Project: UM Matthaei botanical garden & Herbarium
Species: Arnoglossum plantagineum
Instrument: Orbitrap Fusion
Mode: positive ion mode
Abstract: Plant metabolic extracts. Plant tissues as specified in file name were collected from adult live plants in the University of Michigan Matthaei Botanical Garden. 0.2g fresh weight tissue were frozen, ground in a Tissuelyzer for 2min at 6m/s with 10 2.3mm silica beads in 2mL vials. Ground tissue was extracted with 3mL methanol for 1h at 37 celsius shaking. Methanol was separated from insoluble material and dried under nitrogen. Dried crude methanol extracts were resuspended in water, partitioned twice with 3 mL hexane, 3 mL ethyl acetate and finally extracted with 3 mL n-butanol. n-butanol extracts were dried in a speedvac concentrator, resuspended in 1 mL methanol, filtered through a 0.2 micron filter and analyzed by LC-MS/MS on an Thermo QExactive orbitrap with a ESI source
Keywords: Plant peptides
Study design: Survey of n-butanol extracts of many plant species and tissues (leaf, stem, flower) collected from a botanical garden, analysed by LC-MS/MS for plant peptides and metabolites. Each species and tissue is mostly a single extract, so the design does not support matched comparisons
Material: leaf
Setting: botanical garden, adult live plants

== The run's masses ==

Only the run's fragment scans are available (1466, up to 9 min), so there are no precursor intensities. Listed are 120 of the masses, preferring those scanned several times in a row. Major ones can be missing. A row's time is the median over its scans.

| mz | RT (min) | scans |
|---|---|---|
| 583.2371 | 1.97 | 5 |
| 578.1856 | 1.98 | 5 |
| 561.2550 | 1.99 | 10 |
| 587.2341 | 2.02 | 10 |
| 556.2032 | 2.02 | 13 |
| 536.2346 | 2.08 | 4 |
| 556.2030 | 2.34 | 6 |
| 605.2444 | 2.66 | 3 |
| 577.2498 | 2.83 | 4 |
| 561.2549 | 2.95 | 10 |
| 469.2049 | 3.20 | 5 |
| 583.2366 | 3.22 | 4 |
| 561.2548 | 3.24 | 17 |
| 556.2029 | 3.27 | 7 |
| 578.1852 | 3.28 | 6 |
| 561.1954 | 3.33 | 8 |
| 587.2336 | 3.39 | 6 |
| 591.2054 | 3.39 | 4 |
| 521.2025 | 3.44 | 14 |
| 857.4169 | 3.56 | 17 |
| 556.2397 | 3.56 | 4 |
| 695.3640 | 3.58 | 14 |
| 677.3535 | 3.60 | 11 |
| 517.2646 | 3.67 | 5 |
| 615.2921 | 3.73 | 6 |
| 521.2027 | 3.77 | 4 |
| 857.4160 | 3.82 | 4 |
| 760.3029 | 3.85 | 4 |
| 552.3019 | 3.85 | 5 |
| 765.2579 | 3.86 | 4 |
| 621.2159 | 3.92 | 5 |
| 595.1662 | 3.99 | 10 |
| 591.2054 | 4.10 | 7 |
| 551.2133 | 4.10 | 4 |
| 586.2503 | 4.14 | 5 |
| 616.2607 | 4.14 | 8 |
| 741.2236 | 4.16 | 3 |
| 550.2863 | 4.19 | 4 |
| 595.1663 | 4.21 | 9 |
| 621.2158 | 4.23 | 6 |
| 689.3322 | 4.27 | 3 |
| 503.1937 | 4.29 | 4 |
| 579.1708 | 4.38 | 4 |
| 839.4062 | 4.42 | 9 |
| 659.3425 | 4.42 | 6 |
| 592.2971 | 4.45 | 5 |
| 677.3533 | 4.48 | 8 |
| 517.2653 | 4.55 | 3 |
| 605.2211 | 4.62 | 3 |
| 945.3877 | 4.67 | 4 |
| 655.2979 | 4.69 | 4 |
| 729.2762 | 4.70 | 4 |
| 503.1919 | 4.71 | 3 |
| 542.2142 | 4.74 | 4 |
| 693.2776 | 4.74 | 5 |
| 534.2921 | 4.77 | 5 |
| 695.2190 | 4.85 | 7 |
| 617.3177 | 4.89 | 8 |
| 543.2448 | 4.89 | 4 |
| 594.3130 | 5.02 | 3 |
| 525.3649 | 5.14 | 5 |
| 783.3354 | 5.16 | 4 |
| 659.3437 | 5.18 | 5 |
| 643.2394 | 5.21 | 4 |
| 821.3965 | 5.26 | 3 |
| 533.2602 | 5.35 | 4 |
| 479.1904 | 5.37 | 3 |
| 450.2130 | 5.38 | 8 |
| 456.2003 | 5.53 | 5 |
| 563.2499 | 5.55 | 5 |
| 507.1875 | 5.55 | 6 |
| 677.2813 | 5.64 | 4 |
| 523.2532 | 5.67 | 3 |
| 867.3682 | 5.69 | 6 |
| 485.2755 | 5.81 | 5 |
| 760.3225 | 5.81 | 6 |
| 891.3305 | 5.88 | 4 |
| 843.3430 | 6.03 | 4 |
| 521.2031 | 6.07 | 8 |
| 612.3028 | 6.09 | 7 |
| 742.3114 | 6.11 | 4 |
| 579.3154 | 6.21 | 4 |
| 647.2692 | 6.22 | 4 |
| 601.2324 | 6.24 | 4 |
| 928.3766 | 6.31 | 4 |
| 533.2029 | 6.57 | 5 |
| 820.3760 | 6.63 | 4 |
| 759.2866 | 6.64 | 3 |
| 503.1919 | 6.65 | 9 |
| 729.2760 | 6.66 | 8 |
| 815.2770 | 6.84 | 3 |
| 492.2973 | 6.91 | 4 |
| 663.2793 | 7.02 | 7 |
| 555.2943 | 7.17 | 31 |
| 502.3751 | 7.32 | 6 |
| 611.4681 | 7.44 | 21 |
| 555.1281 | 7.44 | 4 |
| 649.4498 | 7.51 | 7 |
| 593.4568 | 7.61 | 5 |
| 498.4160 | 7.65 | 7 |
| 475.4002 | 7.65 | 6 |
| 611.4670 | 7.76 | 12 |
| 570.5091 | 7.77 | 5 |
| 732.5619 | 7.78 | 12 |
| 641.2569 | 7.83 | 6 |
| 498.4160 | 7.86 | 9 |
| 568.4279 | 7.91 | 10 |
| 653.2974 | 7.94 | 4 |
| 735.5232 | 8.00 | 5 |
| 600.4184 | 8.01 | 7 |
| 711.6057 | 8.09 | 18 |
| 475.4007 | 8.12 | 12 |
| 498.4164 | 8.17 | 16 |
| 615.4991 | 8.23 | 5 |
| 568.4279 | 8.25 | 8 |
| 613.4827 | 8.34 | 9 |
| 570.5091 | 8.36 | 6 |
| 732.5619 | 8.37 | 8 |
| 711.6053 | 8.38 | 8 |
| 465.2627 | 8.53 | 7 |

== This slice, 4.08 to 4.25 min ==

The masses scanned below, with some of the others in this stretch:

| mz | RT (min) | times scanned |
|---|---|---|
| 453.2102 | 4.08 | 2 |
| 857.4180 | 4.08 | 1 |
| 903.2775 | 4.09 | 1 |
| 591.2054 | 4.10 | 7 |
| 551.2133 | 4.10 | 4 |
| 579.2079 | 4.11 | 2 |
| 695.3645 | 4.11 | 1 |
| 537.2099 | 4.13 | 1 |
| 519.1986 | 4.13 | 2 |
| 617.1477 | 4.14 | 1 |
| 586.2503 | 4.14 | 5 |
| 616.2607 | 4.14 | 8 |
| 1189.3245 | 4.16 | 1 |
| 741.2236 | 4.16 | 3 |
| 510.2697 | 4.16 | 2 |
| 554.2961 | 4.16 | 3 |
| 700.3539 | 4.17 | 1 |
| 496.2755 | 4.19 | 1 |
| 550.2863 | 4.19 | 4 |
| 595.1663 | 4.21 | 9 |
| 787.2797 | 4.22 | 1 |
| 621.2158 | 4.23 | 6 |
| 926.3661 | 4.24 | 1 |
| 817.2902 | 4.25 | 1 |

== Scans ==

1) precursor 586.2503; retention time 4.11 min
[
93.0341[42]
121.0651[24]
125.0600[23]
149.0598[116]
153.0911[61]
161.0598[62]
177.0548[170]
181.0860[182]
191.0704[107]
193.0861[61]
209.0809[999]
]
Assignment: [M+NH4]+ of C27H36O13; a weak lead is Citrusin B, COc1cc(C(O)C(CO)Oc2c(OC)cc(C=CCO)cc2OC)ccc1OC1OC(CO)C(O)C(O)C1O or something close to it. Estimated probability 0.52.
Candidates for C27H36O13 [M+NH4]+, with the chance of each:
  Citrusin B, COc1cc(C(O)C(CO)Oc2c(OC)cc(C=CCO)cc2OC)ccc1OC1OC(CO)C(O)C(O)C1O 0.30
  Guaiacylglycerol beta-sinapyl ether 7-O-glucoside, COc1cc(C(OC2OC(CO)C(O)C(O)C2O)C(CO)Oc2c(OC)cc(C=CCO)cc2OC)ccc1O 0.11
  COc1cc(C(O)C(CO)Oc2c(OC)cc(C=CCOC3OC(CO)C(O)C(O)C3O)cc2OC)ccc1O 0.03
  other 0.56
Assigned peaks:
  93.0341 C6H5O+
  149.0598 C9H9O2+
  153.0911 C9H13O2+
  161.0598 C10H9O2+
  177.0548 C10H9O3+
  181.0860 C10H13O3+
  191.0704 C11H11O3+
  193.0861 C11H13O3+
  209.0809 C11H13O4+

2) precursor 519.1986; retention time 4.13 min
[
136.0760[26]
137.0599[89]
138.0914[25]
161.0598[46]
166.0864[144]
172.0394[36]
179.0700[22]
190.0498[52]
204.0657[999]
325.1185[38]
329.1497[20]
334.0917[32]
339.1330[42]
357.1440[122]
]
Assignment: Tentative formulas, best first: C25H31N2O10+, score 0.26.

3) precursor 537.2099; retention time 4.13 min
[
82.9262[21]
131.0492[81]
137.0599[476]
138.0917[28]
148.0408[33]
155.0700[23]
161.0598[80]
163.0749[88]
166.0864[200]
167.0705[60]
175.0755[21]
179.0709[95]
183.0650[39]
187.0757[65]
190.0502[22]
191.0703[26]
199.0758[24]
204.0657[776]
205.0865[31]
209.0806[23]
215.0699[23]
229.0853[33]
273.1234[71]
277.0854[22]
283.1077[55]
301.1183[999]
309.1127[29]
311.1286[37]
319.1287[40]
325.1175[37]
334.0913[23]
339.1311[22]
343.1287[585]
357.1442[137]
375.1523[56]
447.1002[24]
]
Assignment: Ion formula probably C25H33N2O11+. Estimated probability 0.70.
Assigned peaks:
  131.0492 C9H7O+
  137.0599 C8H9O2+
  161.0598 C10H9O2+
  163.0749 C10H11O2+
  166.0864 C9H12NO2+
  167.0705 C9H11O3+
  179.0709 C10H11O3+
  187.0757 C12H11O2+
  204.0657 C11H10NO3+
  273.1234 C15H17N2O3+
  283.1077 C16H15N2O3+
  301.1183 C16H17N2O4+
  343.1287 C18H19N2O5+
  357.1442 C19H21N2O5+

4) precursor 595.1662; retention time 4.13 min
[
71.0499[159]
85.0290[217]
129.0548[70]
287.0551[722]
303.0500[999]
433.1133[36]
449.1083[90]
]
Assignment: [M+H]+, C27H30O15, CC1OC(Oc2cc(O)c3c(=O)c(OC4OC(C)C(O)C(O)C4O)c(-c4ccc(O)c(O)c4)oc3c2)C(O)C(O)C1O, Quercetin-3,7-O-alpha-L-dirhamnopyranoside [level 2] Isomers are not excluded.
Assigned peaks:
  71.0499 C4H7O+
  85.0290 C4H5O2+
  129.0548 C6H9O3+
  287.0551 C15H11O6+
  303.0500 C15H11O7+
  433.1133 C21H21O10+
  449.1083 C21H21O11+

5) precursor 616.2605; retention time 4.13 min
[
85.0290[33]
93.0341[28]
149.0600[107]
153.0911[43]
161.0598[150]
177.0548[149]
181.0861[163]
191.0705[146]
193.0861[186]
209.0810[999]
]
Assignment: [M+NH4]+ of C28H38O14; a weak lead is COc1cc(C=CCO)cc(OC)c1OC(CO)C(O)c1cc(OC)c(OC2OC(CO)C(O)C(O)C2O)c(OC)c1 or something close to it. Estimated probability 0.52. Likely class: Lignan glycosides.
Candidates for C28H38O14 [M+NH4]+, with the chance of each:
  COc1cc(C=CCO)cc(OC)c1OC(CO)C(O)c1cc(OC)c(OC2OC(CO)C(O)C(O)C2O)c(OC)c1 0.11
  COc1cc(C(O)C(COC2OC(CO)C(O)C(O)C2O)Oc2c(OC)cc(C=CCO)cc2OC)cc(OC)c1O 0.09
  COc1cc(C(O)C(CO)Oc2c(OC)cc(C=CCOC3OC(CO)C(O)C(O)C3O)cc2OC)cc(OC)c1O 0.04
  COc1cc(C(O)C(COC2C(O)OC(CO)C(O)C2O)Oc2c(OC)cc(C=CCO)cc2OC)cc(OC)c1O 0.03
  other 0.73
Assigned peaks:
  149.0600 C9H9O2+
  153.0911 C9H13O2+
  161.0598 C10H9O2+
  177.0548 C10H9O3+
  181.0861 C10H13O3+
  191.0705 C11H11O3+
  193.0861 C11H13O3+
  209.0810 C11H13O4+

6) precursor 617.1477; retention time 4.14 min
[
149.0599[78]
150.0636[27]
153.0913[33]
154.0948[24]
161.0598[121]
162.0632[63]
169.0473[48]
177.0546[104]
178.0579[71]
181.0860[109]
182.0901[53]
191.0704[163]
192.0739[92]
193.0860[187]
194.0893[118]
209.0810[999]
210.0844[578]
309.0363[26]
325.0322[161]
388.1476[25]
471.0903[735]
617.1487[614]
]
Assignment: Elutes with scan 4, and the two masses fit one molecule, C27H30O15, as [M+H]+ there and [M+Na]+ here. [M+Na]+ of C27H30O15; probably Quercetin-3,7-O-alpha-L-dirhamnopyranoside, CC1OC(Oc2cc(O)c3c(=O)c(OC4OC(C)C(O)C(O)C4O)c(-c4ccc(O)c(O)c4)oc3c2)C(O)C(O)C1O or a near isomer. Estimated probability 0.83. Likely class: Flavonoids.
Candidates for C27H30O15 [M+Na]+, with the chance of each:
  Quercetin-3,7-O-alpha-L-dirhamnopyranoside, CC1OC(Oc2cc(O)c3c(=O)c(OC4OC(C)C(O)C(O)C4O)c(-c4ccc(O)c(O)c4)oc3c2)C(O)C(O)C1O 0.19
  other 0.81
Assigned peaks:
  149.0599 C9H9O2+
  161.0598 C10H9O2+
  169.0473 C6H10NaO4+
  177.0546 C10H9O3+
  181.0860 C10H13O3+
  191.0704 C11H11O3+
  193.0860 C11H13O3+
  209.0810 C11H13O4+
  325.0322 C15H10NaO7+
  471.0903 C21H20NaO11+
  617.1487 C27H30NaO15+ (precursor)

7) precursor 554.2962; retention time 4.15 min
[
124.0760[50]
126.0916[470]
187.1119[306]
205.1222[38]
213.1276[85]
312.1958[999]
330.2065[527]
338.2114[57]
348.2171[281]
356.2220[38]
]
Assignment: Ion formula probably C28H44NO10+. Estimated probability 0.51.
Assigned peaks:
  124.0760 C7H10NO+
  126.0916 C7H12NO+
  187.1119 C13H15O+
  213.1276 C15H17O+
  312.1958 C20H26NO2+
  330.2065 C20H28NO3+
  348.2171 C20H30NO4+

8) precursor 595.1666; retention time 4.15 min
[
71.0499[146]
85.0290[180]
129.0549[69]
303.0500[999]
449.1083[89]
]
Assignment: [M+H]+ of Quercetin-3,7-O-alpha-L-dirhamnopyranoside (C27H30O15); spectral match. CC1OC(Oc2cc(O)c3c(=O)c(OC4OC(C)C(O)C(O)C4O)c(-c4ccc(O)c(O)c4)oc3c2)C(O)C(O)C1O Regioisomers cannot be ruled out by MS2. (Phenylpropanoids and polyketides > Flavonoids).
Assigned peaks:
  71.0499 C4H7O+
  85.0290 C4H5O2+
  129.0549 C6H9O3+
  303.0500 C15H11O7+
  449.1083 C21H21O11+

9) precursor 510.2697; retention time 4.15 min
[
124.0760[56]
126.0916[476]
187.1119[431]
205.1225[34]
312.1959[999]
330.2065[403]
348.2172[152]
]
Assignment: C26H40NO9+; most likely C26H39NO9 as [M+H]+. No structure assigned. Estimated probability 0.73.
Assigned peaks:
  124.0760 C7H10NO+
  126.0916 C7H12NO+
  187.1119 C13H15O+
  312.1959 C20H26NO2+
  330.2065 C20H28NO3+
  348.2172 C20H30NO4+

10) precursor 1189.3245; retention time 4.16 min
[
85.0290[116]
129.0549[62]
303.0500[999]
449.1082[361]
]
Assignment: Appears at about the same time as scan 4, and the two masses fit one molecule, C27H30O15, as [M+H]+ there and [2M+H]+ here. The ion is then C54H61O30+.
Assigned peaks:
  85.0290 C4H5O2+
  129.0549 C6H9O3+
  303.0500 C15H11O7+
  449.1082 C21H21O11+

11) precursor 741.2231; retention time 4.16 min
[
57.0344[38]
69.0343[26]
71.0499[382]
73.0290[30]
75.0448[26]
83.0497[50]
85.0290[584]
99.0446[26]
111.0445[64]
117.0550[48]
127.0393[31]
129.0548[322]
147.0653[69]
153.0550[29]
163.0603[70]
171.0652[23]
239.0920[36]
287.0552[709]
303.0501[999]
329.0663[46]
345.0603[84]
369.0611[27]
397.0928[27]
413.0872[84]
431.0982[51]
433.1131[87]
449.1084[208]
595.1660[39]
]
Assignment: [M+H]+ of C33H40O19; a weak lead is CC1OC(OC2C(C)OC(Oc3c(-c4ccc(O)c(O)c4)oc4cc(O)cc(O)c4c3=O)C(OC3OC(C)C(O)C(O)C3O)C2O)C(O)C(O)C1O or something close to it. Estimated probability 0.52. Likely class: Flavonoids.
Assigned peaks:
  71.0499 C4H7O+
  83.0497 C5H7O+
  85.0290 C4H5O2+
  111.0445 C6H7O2+
  117.0550 C5H9O3+
  129.0548 C6H9O3+
  147.0653 C6H11O4+
  163.0603 C6H11O5+
  287.0552 C15H11O6+
  303.0501 C15H11O7+
  329.0663 C17H13O7+
  345.0603 C17H13O8+
  413.0872 C21H17O9+
  431.0982 C21H19O10+
  433.1131 C21H21O10+
  449.1084 C21H21O11+

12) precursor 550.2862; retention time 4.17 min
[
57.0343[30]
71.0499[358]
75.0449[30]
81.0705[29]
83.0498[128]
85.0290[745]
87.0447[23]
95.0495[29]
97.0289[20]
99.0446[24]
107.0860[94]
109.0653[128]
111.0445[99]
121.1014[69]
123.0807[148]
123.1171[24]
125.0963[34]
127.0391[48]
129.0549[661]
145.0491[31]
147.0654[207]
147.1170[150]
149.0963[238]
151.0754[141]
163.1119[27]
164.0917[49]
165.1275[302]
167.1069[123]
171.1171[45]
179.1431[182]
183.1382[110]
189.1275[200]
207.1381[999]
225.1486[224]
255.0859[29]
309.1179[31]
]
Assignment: C25H44NO12+; most likely C25H40O12 as [M+NH4]+. No structure assigned. Estimated probability 0.92.
Assigned peaks:
  71.0499 C4H7O+
  83.0498 C5H7O+
  85.0290 C4H5O2+
  107.0860 C8H11+
  109.0653 C7H9O+
  111.0445 C6H7O2+
  121.1014 C9H13+
  123.0807 C8H11O+
  127.0391 C6H7O3+
  129.0549 C6H9O3+
  147.0654 C6H11O4+
  147.1170 C11H15+
  149.0963 C10H13O+
  151.0754 C9H11O2+
  164.0917 C6H14NO4+
  165.1275 C11H17O+
  167.1069 C10H15O2+
  171.1171 C13H15+
  179.1431 C12H19O+
  183.1382 C11H19O2+
  189.1275 C13H17O+
  207.1381 C13H19O2+
  225.1486 C13H21O3+

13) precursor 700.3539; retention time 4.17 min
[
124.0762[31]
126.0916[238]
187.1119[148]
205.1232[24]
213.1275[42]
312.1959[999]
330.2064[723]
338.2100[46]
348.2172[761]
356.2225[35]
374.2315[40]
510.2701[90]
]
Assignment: Tentative formulas, best first: C34H54NO14+, score 0.60. Assuming C34H54NO14+: peaks explained: 510.2701 C26H40NO9+, 348.2172 C20H30NO4+, 330.2064 C20H28NO3+, 312.1959 C20H26NO2+, 213.1275 C15H17O+, 187.1119 C13H15O+.

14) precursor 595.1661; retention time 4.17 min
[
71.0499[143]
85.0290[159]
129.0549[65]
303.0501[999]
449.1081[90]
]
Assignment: C27H30O15, seen as [M+H]+. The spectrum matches Quercetin-3,7-O-alpha-L-dirhamnopyranoside, CC1OC(Oc2cc(O)c3c(=O)c(OC4OC(C)C(O)C(O)C4O)c(-c4ccc(O)c(O)c4)oc3c2)C(O)C(O)C1O (MSI level 2). No standard was run, so an isomer is possible.
Assigned peaks:
  71.0499 C4H7O+
  85.0290 C4H5O2+
  129.0549 C6H9O3+
  303.0501 C15H11O7+
  449.1081 C21H21O11+

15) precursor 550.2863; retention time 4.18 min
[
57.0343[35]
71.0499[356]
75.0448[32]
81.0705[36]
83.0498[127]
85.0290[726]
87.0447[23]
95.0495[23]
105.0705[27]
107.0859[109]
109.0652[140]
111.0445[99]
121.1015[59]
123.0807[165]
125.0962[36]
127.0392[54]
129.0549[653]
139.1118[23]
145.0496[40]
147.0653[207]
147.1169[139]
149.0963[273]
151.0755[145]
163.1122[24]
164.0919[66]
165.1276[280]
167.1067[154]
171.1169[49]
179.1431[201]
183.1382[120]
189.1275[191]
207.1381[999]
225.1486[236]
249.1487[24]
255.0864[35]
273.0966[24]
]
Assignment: C25H44NO12+; most likely C25H40O12 as [M+NH4]+. No structure assigned. Estimated probability 0.92.
Assigned peaks:
  71.0499 C4H7O+
  83.0498 C5H7O+
  85.0290 C4H5O2+
  107.0859 C8H11+
  109.0652 C7H9O+
  111.0445 C6H7O2+
  121.1015 C9H13+
  123.0807 C8H11O+
  127.0392 C6H7O3+
  129.0549 C6H9O3+
  145.0496 C6H9O4+
  147.0653 C6H11O4+
  147.1169 C11H15+
  149.0963 C10H13O+
  151.0755 C9H11O2+
  164.0919 C6H14NO4+
  165.1276 C11H17O+
  167.1067 C10H15O2+
  171.1169 C13H15+
  179.1431 C12H19O+
  183.1382 C11H19O2+
  189.1275 C13H17O+
  207.1381 C13H19O2+
  225.1486 C13H21O3+

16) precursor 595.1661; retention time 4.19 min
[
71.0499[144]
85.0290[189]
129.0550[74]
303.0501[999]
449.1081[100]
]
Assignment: Quercetin-3,7-O-alpha-L-dirhamnopyranoside, C27H30O15, [M+H]+, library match (level 2). SMILES CC1OC(Oc2cc(O)c3c(=O)c(OC4OC(C)C(O)C(O)C4O)c(-c4ccc(O)c(O)c4)oc3c2)C(O)C(O)C1O No standard was run, so an isomer is possible.
Assigned peaks:
  71.0499 C4H7O+
  85.0290 C4H5O2+
  129.0550 C6H9O3+
  303.0501 C15H11O7+
  449.1081 C21H21O11+

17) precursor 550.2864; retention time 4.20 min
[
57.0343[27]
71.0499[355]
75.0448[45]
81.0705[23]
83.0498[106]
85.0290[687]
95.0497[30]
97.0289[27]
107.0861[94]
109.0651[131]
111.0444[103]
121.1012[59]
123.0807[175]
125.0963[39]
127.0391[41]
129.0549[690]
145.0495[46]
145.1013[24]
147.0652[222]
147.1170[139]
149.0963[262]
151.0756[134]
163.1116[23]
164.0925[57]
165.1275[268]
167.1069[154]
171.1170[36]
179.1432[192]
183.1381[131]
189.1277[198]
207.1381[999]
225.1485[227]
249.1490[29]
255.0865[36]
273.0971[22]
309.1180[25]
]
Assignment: C25H44NO12+; most likely C25H40O12 as [M+NH4]+. No structure assigned. Estimated probability 0.92.
Assigned peaks:
  71.0499 C4H7O+
  75.0448 C3H7O2+
  83.0498 C5H7O+
  85.0290 C4H5O2+
  107.0861 C8H11+
  109.0651 C7H9O+
  111.0444 C6H7O2+
  121.1012 C9H13+
  123.0807 C8H11O+
  127.0391 C6H7O3+
  129.0549 C6H9O3+
  145.0495 C6H9O4+
  147.0652 C6H11O4+
  147.1170 C11H15+
  149.0963 C10H13O+
  151.0756 C9H11O2+
  164.0925 C6H14NO4+
  165.1275 C11H17O+
  167.1069 C10H15O2+
  179.1432 C12H19O+
  183.1381 C11H19O2+
  189.1277 C13H17O+
  207.1381 C13H19O2+
  225.1485 C13H21O3+

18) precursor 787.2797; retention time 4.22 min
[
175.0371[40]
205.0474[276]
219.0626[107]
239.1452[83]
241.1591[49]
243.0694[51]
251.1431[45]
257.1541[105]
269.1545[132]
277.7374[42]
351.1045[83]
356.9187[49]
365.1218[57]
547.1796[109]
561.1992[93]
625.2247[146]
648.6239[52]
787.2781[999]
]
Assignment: C37H48NaO17+; most likely C37H48O17 as [M+Na]+. No structure assigned. This scan alone may not settle the call. Estimated probability 0.85.
Assigned peaks:
  175.0371 C8H8NaO3+
  205.0474 C9H10NaO4+
  219.0626 C10H12NaO4+
  241.1591 C17H21O+
  251.1431 C18H19O+
  257.1541 C17H21O2+
  269.1545 C18H21O2+
  351.1045 C15H20NaO8+
  625.2247 C31H38NaO12+
  787.2781 C37H48NaO17+ (precursor)

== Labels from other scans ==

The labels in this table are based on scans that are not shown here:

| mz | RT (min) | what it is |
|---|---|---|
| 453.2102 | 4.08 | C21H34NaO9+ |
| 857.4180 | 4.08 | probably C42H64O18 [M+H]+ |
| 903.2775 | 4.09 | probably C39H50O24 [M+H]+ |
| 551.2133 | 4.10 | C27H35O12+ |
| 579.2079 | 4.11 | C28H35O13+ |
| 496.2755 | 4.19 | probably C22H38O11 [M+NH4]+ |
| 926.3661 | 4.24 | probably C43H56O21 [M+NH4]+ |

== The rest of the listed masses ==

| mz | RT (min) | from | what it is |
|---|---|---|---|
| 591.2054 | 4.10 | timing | probably [M+Na]+ of the molecule that gives 586.2503 (tentatively Citrusin B or an isomer) |
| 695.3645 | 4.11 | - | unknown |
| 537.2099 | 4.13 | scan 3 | tentatively C25H33N2O11+ |
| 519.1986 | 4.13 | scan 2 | unknown |
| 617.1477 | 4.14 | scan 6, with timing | probably [M+Na]+ of the molecule that gives 595.1663 (putatively Quercetin-3,7-O-alpha-L-dirhamnopyranoside or an isomer) |
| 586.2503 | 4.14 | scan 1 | tentatively Citrusin B or an isomer, C27H36O13 [M+NH4]+ |
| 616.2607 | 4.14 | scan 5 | tentatively COc1cc(C=CCO)cc(OC)c1OC(CO)C(O)c1cc(OC)c(OC2OC(CO)C(O)C(O)C2O)c(OC)c1 or an isomer, C28H38O14 [M+NH4]+ |
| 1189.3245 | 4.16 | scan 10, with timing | probably [2M+H]+ of the molecule that gives 595.1663 (putatively Quercetin-3,7-O-alpha-L-dirhamnopyranoside or an isomer) |
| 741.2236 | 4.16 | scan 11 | tentatively CC1OC(OC2C(C)OC(Oc3c(-c4ccc(O)c(O)c4)oc4cc(O)cc(O)c4c3=O)C(OC3OC(C)C(O)C(O)C3O)C2O)C(O)C(O)C1O or an isomer, C33H40O19 [M+H]+ |
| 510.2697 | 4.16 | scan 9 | probably C26H39NO9 [M+H]+ |
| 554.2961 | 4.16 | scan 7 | tentatively C28H44NO10+ |
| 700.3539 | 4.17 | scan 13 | unknown |
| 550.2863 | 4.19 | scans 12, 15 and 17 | probably C25H40O12 [M+NH4]+ |
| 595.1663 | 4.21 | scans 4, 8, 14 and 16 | putatively Quercetin-3,7-O-alpha-L-dirhamnopyranoside or an isomer, C27H30O15 [M+H]+ |
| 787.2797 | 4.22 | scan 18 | probably C37H48O17 [M+Na]+ |
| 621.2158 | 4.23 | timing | probably [M+Na]+ of the molecule that gives 616.2607 (C28H38O14) |
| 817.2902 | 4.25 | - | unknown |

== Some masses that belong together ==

- At 4.14 min, 2 masses probably come from one molecule, tentatively Citrusin B or an isomer (C27H36O13): 586.2503 [M+NH4]+ and 591.2054 [M+Na]+.
- At 4.14 min, 2 masses probably come from one molecule, tentatively COc1cc(C=CCO)cc(OC)c1OC(CO)C(O)c1cc(OC)c(OC2OC(CO)C(O)C(O)C2O)c(OC)c1 or an isomer (C28H38O14): 616.2607 [M+NH4]+ and 621.2158 [M+Na]+.
- At 4.21 min, 3 masses probably come from one molecule, putatively Quercetin-3,7-O-alpha-L-dirhamnopyranoside or an isomer (C27H30O15): 595.1663 [M+H]+, 617.1477 [M+Na]+ and 1189.3245 [2M+H]+.